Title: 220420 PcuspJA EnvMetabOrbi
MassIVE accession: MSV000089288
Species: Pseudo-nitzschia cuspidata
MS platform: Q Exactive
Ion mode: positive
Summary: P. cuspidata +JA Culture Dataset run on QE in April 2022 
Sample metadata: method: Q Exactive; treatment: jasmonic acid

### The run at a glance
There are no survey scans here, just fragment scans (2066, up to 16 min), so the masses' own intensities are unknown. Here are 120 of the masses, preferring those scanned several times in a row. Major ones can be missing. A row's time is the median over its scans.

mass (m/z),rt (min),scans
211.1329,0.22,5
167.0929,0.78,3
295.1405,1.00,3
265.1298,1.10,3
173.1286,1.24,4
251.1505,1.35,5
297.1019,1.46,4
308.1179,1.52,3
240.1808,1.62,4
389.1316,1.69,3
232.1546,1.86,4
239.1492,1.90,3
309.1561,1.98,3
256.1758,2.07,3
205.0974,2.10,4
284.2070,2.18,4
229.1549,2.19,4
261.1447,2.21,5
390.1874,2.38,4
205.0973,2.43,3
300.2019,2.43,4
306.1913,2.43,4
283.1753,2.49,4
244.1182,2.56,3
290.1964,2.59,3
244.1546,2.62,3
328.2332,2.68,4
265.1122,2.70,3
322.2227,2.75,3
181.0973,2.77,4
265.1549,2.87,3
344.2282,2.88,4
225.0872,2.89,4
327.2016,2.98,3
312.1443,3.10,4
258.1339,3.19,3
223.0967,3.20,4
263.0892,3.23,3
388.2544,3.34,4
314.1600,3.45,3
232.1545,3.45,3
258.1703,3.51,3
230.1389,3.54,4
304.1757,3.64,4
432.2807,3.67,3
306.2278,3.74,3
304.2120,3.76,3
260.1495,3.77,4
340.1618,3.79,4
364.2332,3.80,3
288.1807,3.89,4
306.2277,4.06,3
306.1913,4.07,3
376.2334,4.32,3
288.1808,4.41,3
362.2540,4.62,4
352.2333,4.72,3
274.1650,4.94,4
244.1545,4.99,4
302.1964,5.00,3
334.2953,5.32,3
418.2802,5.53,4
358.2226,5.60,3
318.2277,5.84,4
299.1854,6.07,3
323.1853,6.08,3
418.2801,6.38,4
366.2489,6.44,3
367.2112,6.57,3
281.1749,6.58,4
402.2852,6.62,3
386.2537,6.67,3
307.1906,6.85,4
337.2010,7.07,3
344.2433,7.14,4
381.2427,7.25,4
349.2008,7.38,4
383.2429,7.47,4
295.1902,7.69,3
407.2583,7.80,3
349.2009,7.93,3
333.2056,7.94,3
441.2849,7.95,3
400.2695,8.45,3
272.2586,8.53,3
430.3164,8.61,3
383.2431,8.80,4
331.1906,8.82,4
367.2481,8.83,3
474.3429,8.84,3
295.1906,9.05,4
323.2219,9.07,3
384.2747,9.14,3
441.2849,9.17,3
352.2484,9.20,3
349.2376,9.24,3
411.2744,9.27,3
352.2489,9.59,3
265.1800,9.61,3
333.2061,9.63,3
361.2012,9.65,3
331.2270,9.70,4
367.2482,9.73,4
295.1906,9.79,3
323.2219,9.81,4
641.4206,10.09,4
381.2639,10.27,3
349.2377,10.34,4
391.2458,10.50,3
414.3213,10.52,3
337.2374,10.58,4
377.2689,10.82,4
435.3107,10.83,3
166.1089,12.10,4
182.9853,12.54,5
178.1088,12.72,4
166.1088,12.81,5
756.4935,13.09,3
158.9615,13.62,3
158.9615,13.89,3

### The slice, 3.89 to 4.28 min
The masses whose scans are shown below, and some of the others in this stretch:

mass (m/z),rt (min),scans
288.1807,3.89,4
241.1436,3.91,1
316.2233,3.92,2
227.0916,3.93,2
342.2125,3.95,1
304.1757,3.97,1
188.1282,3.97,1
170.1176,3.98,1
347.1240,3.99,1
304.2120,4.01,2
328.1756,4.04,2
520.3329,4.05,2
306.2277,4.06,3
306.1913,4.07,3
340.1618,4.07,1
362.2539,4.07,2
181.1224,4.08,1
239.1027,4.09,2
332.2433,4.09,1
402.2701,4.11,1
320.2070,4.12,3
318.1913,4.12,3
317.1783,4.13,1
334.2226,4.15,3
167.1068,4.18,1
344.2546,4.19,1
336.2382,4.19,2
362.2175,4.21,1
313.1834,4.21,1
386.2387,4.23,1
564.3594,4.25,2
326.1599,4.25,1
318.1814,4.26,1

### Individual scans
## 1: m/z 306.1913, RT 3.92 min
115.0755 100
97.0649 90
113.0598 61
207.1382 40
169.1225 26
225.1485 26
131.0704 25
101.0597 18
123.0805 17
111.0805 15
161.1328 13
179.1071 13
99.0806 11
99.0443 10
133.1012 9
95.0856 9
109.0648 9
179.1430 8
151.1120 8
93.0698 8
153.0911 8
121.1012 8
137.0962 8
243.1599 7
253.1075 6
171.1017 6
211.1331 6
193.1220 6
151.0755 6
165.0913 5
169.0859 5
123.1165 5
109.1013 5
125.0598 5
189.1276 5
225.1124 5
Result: Best ion formula, uncertain: C14H28NO6+.
Annotated peaks:
93.0698: C7H9+
95.0856: C7H11+
97.0649: C6H9O+
99.0443: C5H7O2+
99.0806: C6H11O+
101.0597: C5H9O2+
109.0648: C7H9O+
109.1013: C8H13+ (C6H15NO6 lost)
111.0805: C7H11O+ (C7H17NO5 lost)
113.0598: C6H9O2+ (C8H19NO4 lost)
115.0755: C6H11O2+ (C8H17NO4 lost)
123.1165: C9H15+ (C5H13NO6 lost)
125.0598: C7H9O2+
131.0704: C6H11O3+ (C8H17NO3 lost)
151.0755: C9H11O2+
151.1120: C10H15O+
153.0911: C9H13O2+
161.1328: C12H17+
165.0913: C10H13O2+
169.1225: C10H17O2+ (C4H11NO4 lost)
171.1017: C9H15O3+ (C5H13NO3 lost)
179.1071: C11H15O2+
179.1430: C12H19O+
189.1276: C13H17O+
193.1220: C12H17O2+
207.1382: C13H19O2+
211.1331: C12H19O3+
225.1124: C12H17O4+
225.1485: C13H21O3+
243.1599: C13H23O4+ (CH5NO2 lost)

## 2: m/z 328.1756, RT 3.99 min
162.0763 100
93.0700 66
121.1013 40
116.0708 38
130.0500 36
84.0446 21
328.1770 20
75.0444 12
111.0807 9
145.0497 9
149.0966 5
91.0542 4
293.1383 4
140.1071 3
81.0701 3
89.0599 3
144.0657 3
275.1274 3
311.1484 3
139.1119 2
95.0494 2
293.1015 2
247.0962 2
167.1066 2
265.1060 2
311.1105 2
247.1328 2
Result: Level 3: related to the [M+H]+ ion of a known compound, CC(=CCNC(CCC(=O)O)C(=O)O)CCC=C(C)C(=O)O, with +CH2 (+14.0157 Da). Likely C16H25NO6, observed as [M+H]+. Likely change: one more CH2 (methylated form or homolog).
Annotated peaks:
75.0444: C3H7O2+
81.0701: C6H9+
84.0446: C4H6NO+
89.0599: C4H9O2+
91.0542: C7H7+
93.0700: C7H9+
95.0494: C6H7O+
111.0807: C7H11O+
116.0708: C5H10NO2+
130.0500: C5H8NO3+ (C11H18O3 lost)
139.1119: C9H15O+ (C7H11NO5 lost)
144.0657: C6H10NO3+ (C10H16O3 lost)
149.0966: C10H13O+ (C6H13NO5 lost)
162.0763: C6H12NO4+ (C10H14O2 lost)
167.1066: C10H15O2+ (C6H11NO4 lost)
328.1770: C16H26NO6+ (precursor)

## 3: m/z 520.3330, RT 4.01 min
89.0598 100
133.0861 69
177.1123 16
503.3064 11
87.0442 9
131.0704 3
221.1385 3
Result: C22H46O12, seen as [M+NH4]+. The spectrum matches undecaethylene glycol, OCCOCCOCCOCCOCCOCCOCCOCCOCCOCCOCCO (MSI level 2). Compound class: Organic oxygen compounds > Organooxygen compounds.
Annotated peaks:
87.0442: C4H7O2+
89.0598: C4H9O2+ (*CCOCCO)
131.0704: C6H11O3+
177.1123: C8H17O4+ (*CCOCCOCCOCCO)
221.1385: C10H21O5+ (*CCOCCOCCOCCOCCO)
503.3064: C22H47O12+ (NH3 lost)

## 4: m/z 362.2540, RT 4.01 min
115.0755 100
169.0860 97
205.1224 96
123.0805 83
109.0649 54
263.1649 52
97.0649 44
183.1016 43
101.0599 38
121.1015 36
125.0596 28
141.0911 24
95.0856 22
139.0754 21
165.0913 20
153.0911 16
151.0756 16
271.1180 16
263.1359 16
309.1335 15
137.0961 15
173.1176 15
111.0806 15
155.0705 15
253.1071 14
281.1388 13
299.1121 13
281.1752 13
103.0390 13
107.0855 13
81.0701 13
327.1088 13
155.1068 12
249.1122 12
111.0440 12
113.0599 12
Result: Ion C18H36NO6+, likely [M+NH4]+ of C18H32O6; structure open.
Annotated peaks:
81.0701: C6H9+
95.0856: C7H11+
97.0649: C6H9O+
101.0599: C5H9O2+
103.0390: C4H7O3+
107.0855: C8H11+
109.0649: C7H9O+
111.0440: C6H7O2+
111.0806: C7H11O+
113.0599: C6H9O2+
115.0755: C6H11O2+
125.0596: C7H9O2+
139.0754: C8H11O2+
141.0911: C8H13O2+
151.0756: C9H11O2+
153.0911: C9H13O2+
155.0705: C8H11O3+
155.1068: C9H15O2+
165.0913: C10H13O2+
169.0860: C9H13O3+
173.1176: C9H17O3+ (C9H19NO3 lost)
183.1016: C10H15O3+
263.1649: C16H23O3+
281.1752: C16H25O4+

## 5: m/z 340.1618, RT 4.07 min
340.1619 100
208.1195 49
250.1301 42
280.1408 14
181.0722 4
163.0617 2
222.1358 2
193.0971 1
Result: Losses from the precursor: C2H4O2 to 280.1408, C5H8O4 to 208.1195.

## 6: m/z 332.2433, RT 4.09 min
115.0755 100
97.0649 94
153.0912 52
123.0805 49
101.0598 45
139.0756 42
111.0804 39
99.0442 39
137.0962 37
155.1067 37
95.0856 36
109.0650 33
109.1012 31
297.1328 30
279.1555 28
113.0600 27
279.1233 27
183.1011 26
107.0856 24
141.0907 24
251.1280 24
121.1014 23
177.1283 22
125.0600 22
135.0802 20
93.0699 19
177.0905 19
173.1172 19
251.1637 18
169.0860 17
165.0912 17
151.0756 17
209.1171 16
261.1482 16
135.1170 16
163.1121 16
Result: Ion C17H34NO5+, likely [M+NH4]+ of C17H30O5; structure open.
Annotated peaks:
93.0699: C7H9+
95.0856: C7H11+
97.0649: C6H9O+
99.0442: C5H7O2+
101.0598: C5H9O2+
107.0856: C8H11+
109.0650: C7H9O+
109.1012: C8H13+
111.0804: C7H11O+
113.0600: C6H9O2+
115.0755: C6H11O2+
125.0600: C7H9O2+
135.0802: C9H11O+
135.1170: C10H15+
139.0756: C8H11O2+
141.0907: C8H13O2+ (C9H21NO3 lost)
151.0756: C9H11O2+
153.0912: C9H13O2+
155.1067: C9H15O2+ (C8H19NO3 lost)
163.1121: C11H15O+
165.0912: C10H13O2+
169.0860: C9H13O3+
173.1172: C9H17O3+ (C8H17NO2 lost)
177.0905: C11H13O2+
177.1283: C12H17O+
251.1637: C15H23O3+

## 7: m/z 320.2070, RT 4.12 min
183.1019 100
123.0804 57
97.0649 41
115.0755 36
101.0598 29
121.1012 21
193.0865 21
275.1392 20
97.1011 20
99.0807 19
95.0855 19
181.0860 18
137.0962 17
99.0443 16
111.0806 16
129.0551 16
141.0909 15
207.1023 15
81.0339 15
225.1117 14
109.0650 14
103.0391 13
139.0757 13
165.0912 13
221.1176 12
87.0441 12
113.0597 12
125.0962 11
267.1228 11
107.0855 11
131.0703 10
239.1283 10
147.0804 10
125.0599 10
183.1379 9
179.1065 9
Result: Best ion formula, uncertain: C15H30NO6+.
Annotated peaks:
81.0339: C5H5O+
87.0441: C4H7O2+
95.0855: C7H11+
97.0649: C6H9O+
97.1011: C7H13+
99.0443: C5H7O2+
99.0807: C6H11O+
101.0598: C5H9O2+
103.0391: C4H7O3+
107.0855: C8H11+
109.0650: C7H9O+
111.0806: C7H11O+
113.0597: C6H9O2+
115.0755: C6H11O2+
125.0599: C7H9O2+
125.0962: C8H13O+ (C7H17NO5 lost)
129.0551: C6H9O3+ (C9H21NO3 lost)
131.0703: C6H11O3+ (C9H19NO3 lost)
139.0757: C8H11O2+
141.0909: C8H13O2+ (C7H17NO4 lost)
147.0804: C10H11O+
165.0912: C10H13O2+
183.1379: C11H19O2+ (C4H11NO4 lost)
207.1023: C12H15O3+
221.1176: C13H17O3+
225.1117: C12H17O4+
239.1283: C13H19O4+

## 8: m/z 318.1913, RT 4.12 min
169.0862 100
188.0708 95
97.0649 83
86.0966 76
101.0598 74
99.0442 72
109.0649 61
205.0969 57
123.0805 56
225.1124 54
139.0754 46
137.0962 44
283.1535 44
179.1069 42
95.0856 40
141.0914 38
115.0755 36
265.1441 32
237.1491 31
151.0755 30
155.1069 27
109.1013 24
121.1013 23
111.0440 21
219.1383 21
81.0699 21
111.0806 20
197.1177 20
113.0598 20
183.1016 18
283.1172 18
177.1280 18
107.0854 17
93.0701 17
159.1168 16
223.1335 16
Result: Best ion formula, uncertain: C15H28NO6+. This spectrum alone may not be enough to confirm it.
Annotated peaks:
81.0699: C6H9+
93.0701: C7H9+
95.0856: C7H11+
97.0649: C6H9O+
99.0442: C5H7O2+
101.0598: C5H9O2+
107.0854: C8H11+
109.0649: C7H9O+
109.1013: C8H13+
111.0440: C6H7O2+
111.0806: C7H11O+
113.0598: C6H9O2+
115.0755: C6H11O2+
139.0754: C8H11O2+ (C7H17NO4 lost)
141.0914: C8H13O2+ (C7H15NO4 lost)
151.0755: C9H11O2+
155.1069: C9H15O2+ (C6H13NO4 lost)
169.0862: C9H13O3+ (C6H15NO3 lost)
177.1280: C12H17O+
183.1016: C10H15O3+ (C5H13NO3 lost)
197.1177: C11H17O3+ (C4H11NO3 lost)
219.1383: C14H19O2+
223.1335: C13H19O3+
225.1124: C12H17O4+
237.1491: C14H21O3+
265.1441: C15H21O4+ (2 H2O + NH3 lost)
283.1535: C15H23O5+ (H2O + NH3 lost)

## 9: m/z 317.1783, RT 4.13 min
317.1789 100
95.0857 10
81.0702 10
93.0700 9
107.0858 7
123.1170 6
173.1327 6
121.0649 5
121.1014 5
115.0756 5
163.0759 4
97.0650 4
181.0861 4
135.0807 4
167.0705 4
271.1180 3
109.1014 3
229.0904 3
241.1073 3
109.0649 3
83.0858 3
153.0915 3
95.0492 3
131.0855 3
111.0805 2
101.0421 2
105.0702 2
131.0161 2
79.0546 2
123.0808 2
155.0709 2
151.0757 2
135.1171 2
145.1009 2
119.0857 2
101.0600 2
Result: Small ions: 173.1327 C13H17+, 155.0709 C8H11O3+, 153.0915 C9H13O2+, 145.1009 C11H13+, 135.1171 C10H15+, 131.0855 C10H11+, 123.1170 C9H15+, 119.0857 C9H11+, 115.0756 C6H11O2+, 111.0805 C7H11O+, 109.1014 C8H13+, 109.0649 C7H9O+, 107.0858 C8H11+, 105.0702 C8H9+, 101.0600 C5H9O2+, 97.0650 C6H9O+, 95.0857 C7H11+, 95.0492 C6H7O+, 93.0700 C7H9+, 83.0858 C6H11+, 81.0702 C6H9+, 79.0546 C6H7+. Candidate ion formulas, none certain: C16H29O4S+, score 0.31.

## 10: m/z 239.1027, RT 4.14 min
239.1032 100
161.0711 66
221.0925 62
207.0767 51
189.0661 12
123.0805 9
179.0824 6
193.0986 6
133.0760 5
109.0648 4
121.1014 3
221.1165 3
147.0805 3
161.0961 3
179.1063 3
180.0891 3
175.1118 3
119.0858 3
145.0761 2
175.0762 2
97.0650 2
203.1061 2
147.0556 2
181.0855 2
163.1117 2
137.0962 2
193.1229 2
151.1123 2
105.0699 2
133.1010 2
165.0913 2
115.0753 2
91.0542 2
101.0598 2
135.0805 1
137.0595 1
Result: Ion C11H15N2O4+, likely [M+H]+ of C11H14N2O4; structure open.
Candidates for C11H14N2O4 [M+H]+, with the chance of each:
3-[5-(3-methoxy-3-oxopropyl)pyrazin-2-yl]propanoic acid, COC(=O)CCc1cnc(CCC(=O)O)cn1: 18%
something else: 82%
Annotated peaks:
109.0648: C7H9O+ (C4H6N2O3 lost)
133.0760: C8H9N2+ (C3H6O4 lost)
147.0805: C10H11O+ (CH4N2O3 lost)
161.0711: C9H9N2O+ (C2H6O3 lost)
179.0824: C9H11N2O2+ (C2H4O2 lost)
189.0661: C10H9N2O2+
207.0767: C10H11N2O3+ (CH4O lost)
221.0925: C11H13N2O3+ (H2O lost)
239.1032: C11H15N2O4+ (precursor)

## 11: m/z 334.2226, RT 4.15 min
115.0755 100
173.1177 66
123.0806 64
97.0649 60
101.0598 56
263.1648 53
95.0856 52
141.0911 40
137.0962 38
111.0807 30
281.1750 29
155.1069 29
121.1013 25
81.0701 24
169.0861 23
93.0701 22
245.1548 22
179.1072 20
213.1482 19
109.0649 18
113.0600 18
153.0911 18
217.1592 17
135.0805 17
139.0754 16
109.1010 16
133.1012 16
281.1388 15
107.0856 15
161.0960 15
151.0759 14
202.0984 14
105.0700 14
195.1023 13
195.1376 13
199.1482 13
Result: Ion C16H32NO6+, likely [M+NH4]+ of C16H28O6; structure open.
Annotated peaks:
81.0701: C6H9+
93.0701: C7H9+
95.0856: C7H11+
97.0649: C6H9O+
101.0598: C5H9O2+
105.0700: C8H9+
107.0856: C8H11+
109.0649: C7H9O+
109.1010: C8H13+
111.0807: C7H11O+
113.0600: C6H9O2+
115.0755: C6H11O2+
135.0805: C9H11O+
139.0754: C8H11O2+
141.0911: C8H13O2+ (C8H19NO4 lost)
151.0759: C9H11O2+
153.0911: C9H13O2+
155.1069: C9H15O2+ (C7H17NO4 lost)
161.0960: C11H13O+
169.0861: C9H13O3+
173.1177: C9H17O3+ (C7H15NO3 lost)
179.1072: C11H15O2+
199.1482: C15H19+
202.0984: C13H14O2+•
213.1482: C12H21O3+ (C4H11NO3 lost)
217.1592: C15H21O+
245.1548: C16H21O2+
263.1648: C16H23O3+
281.1750: C16H25O4+ (2 H2O + NH3 lost)

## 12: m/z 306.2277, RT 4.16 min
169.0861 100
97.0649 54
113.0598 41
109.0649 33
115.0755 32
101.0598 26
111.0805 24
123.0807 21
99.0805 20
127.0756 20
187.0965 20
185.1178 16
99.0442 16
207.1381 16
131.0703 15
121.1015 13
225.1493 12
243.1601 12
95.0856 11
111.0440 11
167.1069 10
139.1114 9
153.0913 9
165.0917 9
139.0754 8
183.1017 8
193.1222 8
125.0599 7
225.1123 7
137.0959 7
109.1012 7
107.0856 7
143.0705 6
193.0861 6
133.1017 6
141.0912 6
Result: Ion C15H32NO5+, likely [M+NH4]+ of C15H28O5; structure open.
Annotated peaks:
95.0856: C7H11+
97.0649: C6H9O+
99.0442: C5H7O2+
99.0805: C6H11O+
101.0598: C5H9O2+
107.0856: C8H11+
109.0649: C7H9O+
109.1012: C8H13+
111.0440: C6H7O2+
111.0805: C7H11O+
113.0598: C6H9O2+
115.0755: C6H11O2+ (C9H21NO3 lost)
125.0599: C7H9O2+
127.0756: C7H11O2+
131.0703: C6H11O3+ (C9H21NO2 lost)
139.0754: C8H11O2+
139.1114: C9H15O+
141.0912: C8H13O2+
143.0705: C7H11O3+
153.0913: C9H13O2+
165.0917: C10H13O2+
167.1069: C10H15O2+
193.1222: C12H17O2+
207.1381: C13H19O2+
225.1493: C13H21O3+
243.1601: C13H23O4+

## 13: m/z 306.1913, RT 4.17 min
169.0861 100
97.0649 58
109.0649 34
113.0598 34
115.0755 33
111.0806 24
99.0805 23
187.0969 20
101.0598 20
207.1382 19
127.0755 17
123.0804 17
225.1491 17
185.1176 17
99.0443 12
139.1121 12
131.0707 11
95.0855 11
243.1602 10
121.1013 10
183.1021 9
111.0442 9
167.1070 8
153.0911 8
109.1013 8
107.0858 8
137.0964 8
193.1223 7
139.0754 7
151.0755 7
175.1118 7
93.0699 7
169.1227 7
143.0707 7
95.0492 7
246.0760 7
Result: Best ion formula, uncertain: C14H28NO6+. A better scan would help confirm this.
Annotated peaks:
93.0699: C7H9+
95.0492: C6H7O+
95.0855: C7H11+
97.0649: C6H9O+
99.0443: C5H7O2+
99.0805: C6H11O+
101.0598: C5H9O2+
107.0858: C8H11+
109.0649: C7H9O+
109.1013: C8H13+ (C6H15NO6 lost)
111.0442: C6H7O2+
111.0806: C7H11O+ (C7H17NO5 lost)
113.0598: C6H9O2+ (C8H19NO4 lost)
115.0755: C6H11O2+ (C8H17NO4 lost)
127.0755: C7H11O2+ (C7H17NO4 lost)
131.0707: C6H11O3+ (C8H17NO3 lost)
139.0754: C8H11O2+
139.1121: C9H15O+ (C5H13NO5 lost)
143.0707: C7H11O3+ (C7H17NO3 lost)
151.0755: C9H11O2+
153.0911: C9H13O2+
167.1070: C10H15O2+
169.1227: C10H17O2+ (C4H11NO4 lost)
175.1118: C12H15O+
185.1176: C10H17O3+ (C4H11NO3 lost)
187.0969: C9H15O4+ (C5H13NO2 lost)
193.1223: C12H17O2+
207.1382: C13H19O2+
225.1491: C13H21O3+
243.1602: C13H23O4+ (CH5NO2 lost)

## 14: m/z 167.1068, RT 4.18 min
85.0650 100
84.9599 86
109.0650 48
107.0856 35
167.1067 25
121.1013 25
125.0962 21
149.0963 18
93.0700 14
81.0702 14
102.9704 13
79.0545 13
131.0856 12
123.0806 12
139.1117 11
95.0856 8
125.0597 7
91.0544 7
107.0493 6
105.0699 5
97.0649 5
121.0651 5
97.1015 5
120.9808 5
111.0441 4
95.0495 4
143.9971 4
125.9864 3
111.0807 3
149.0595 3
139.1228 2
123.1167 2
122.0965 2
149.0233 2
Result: Ion C10H15O2+, likely [M+H]+ of C10H14O2; structure open.
Annotated peaks:
79.0545: C6H7+ (C4H8O2 lost)
81.0702: C6H9+ (C4H6O2 lost)
85.0650: C5H9O+ (C5H6O lost)
91.0544: C7H7+ (C3H8O2 lost)
93.0700: C7H9+ (C3H6O2 lost)
95.0495: C6H7O+ (C4H8O lost)
95.0856: C7H11+ (C3H4O2 lost)
97.0649: C6H9O+ (C4H6O lost)
97.1015: C7H13+ (C3H2O2 lost)
105.0699: C8H9+ (C2H6O2 lost)
107.0493: C7H7O+ (C3H8O lost)
107.0856: C8H11+ (C2H4O2 lost)
109.0650: C7H9O+ (C3H6O lost)
111.0441: C6H7O2+ (C4H8 lost)
121.0651: C8H9O+ (C2H6O lost)
125.0597: C7H9O2+ (C3H6 lost)
125.0962: C8H13O+ (C2H2O lost)
131.0856: C10H11+ (2 H2O lost)
139.1117: C9H15O+ (CO lost)
149.0963: C10H13O+ (H2O lost)
167.1067: C10H15O2+ (precursor)

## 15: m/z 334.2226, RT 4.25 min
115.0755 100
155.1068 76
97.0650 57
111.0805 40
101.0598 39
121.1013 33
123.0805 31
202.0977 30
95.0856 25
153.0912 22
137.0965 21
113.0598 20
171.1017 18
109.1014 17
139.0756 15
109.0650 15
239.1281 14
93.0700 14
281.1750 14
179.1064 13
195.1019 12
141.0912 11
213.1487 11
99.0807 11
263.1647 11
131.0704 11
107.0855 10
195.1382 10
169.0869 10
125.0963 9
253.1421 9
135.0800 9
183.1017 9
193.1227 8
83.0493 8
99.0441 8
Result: Ion C16H32NO6+, likely [M+NH4]+ of C16H28O6; structure open.
Annotated peaks:
83.0493: C5H7O+
93.0700: C7H9+
95.0856: C7H11+
97.0650: C6H9O+
99.0441: C5H7O2+
99.0807: C6H11O+
101.0598: C5H9O2+
107.0855: C8H11+
109.0650: C7H9O+
109.1014: C8H13+
111.0805: C7H11O+
113.0598: C6H9O2+
115.0755: C6H11O2+
125.0963: C8H13O+
131.0704: C6H11O3+
135.0800: C9H11O+
139.0756: C8H11O2+
141.0912: C8H13O2+ (C8H19NO4 lost)
153.0912: C9H13O2+
155.1068: C9H15O2+ (C7H17NO4 lost)
169.0869: C9H13O3+
171.1017: C9H15O3+ (C7H17NO3 lost)
179.1064: C11H15O2+
183.1017: C10H15O3+
213.1487: C12H21O3+ (C4H11NO3 lost)
239.1281: C13H19O4+
263.1647: C16H23O3+
281.1750: C16H25O4+ (2 H2O + NH3 lost)

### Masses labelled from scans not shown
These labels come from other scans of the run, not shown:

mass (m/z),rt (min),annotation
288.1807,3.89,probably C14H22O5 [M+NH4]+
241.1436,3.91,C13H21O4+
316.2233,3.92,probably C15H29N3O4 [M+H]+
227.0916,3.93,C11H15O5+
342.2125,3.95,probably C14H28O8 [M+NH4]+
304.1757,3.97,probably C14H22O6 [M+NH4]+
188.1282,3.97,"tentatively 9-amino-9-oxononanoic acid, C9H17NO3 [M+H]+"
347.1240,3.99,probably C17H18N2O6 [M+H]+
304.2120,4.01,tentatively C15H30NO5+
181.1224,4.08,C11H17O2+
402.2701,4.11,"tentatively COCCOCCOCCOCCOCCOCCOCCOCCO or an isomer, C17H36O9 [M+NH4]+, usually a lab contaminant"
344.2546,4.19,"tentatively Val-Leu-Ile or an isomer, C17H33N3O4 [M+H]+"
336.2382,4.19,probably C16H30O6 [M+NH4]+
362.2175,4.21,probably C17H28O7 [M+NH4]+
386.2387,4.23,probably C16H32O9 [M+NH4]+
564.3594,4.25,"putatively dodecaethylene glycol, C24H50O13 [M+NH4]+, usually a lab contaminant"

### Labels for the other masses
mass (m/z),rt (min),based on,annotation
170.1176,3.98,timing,probably [M+H-H2O]+ of the molecule that gives 188.1282 (tentatively 9-amino-9-oxononanoic acid)
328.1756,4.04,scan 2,probably C16H25NO6 [M+H]+
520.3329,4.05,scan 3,"putatively undecaethylene glycol, C22H46O12 [M+NH4]+, usually a lab contaminant"
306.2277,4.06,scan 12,probably C15H28O5 [M+NH4]+
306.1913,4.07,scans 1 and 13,tentatively C14H28NO6+
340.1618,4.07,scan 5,unlabelled
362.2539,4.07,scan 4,probably C18H32O6 [M+NH4]+
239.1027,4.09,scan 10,probably C11H14N2O4 [M+H]+
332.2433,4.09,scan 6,probably C17H30O5 [M+NH4]+
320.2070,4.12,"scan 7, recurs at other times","tentatively C15H30NO6+ (perhaps background, or a peak's tail)"
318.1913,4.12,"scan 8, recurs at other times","tentatively C15H28NO6+ (perhaps background, or a peak's tail)"
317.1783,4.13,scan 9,unlabelled
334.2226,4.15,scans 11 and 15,probably C16H28O6 [M+NH4]+
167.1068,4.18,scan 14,probably C10H14O2 [M+H]+
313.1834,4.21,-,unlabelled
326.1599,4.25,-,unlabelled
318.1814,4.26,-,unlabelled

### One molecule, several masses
- At 3.97 min, 2 masses probably come from one molecule, tentatively 9-amino-9-oxononanoic acid (C9H17NO3): 188.1282 [M+H]+ and 170.1176 [M+H-H2O]+.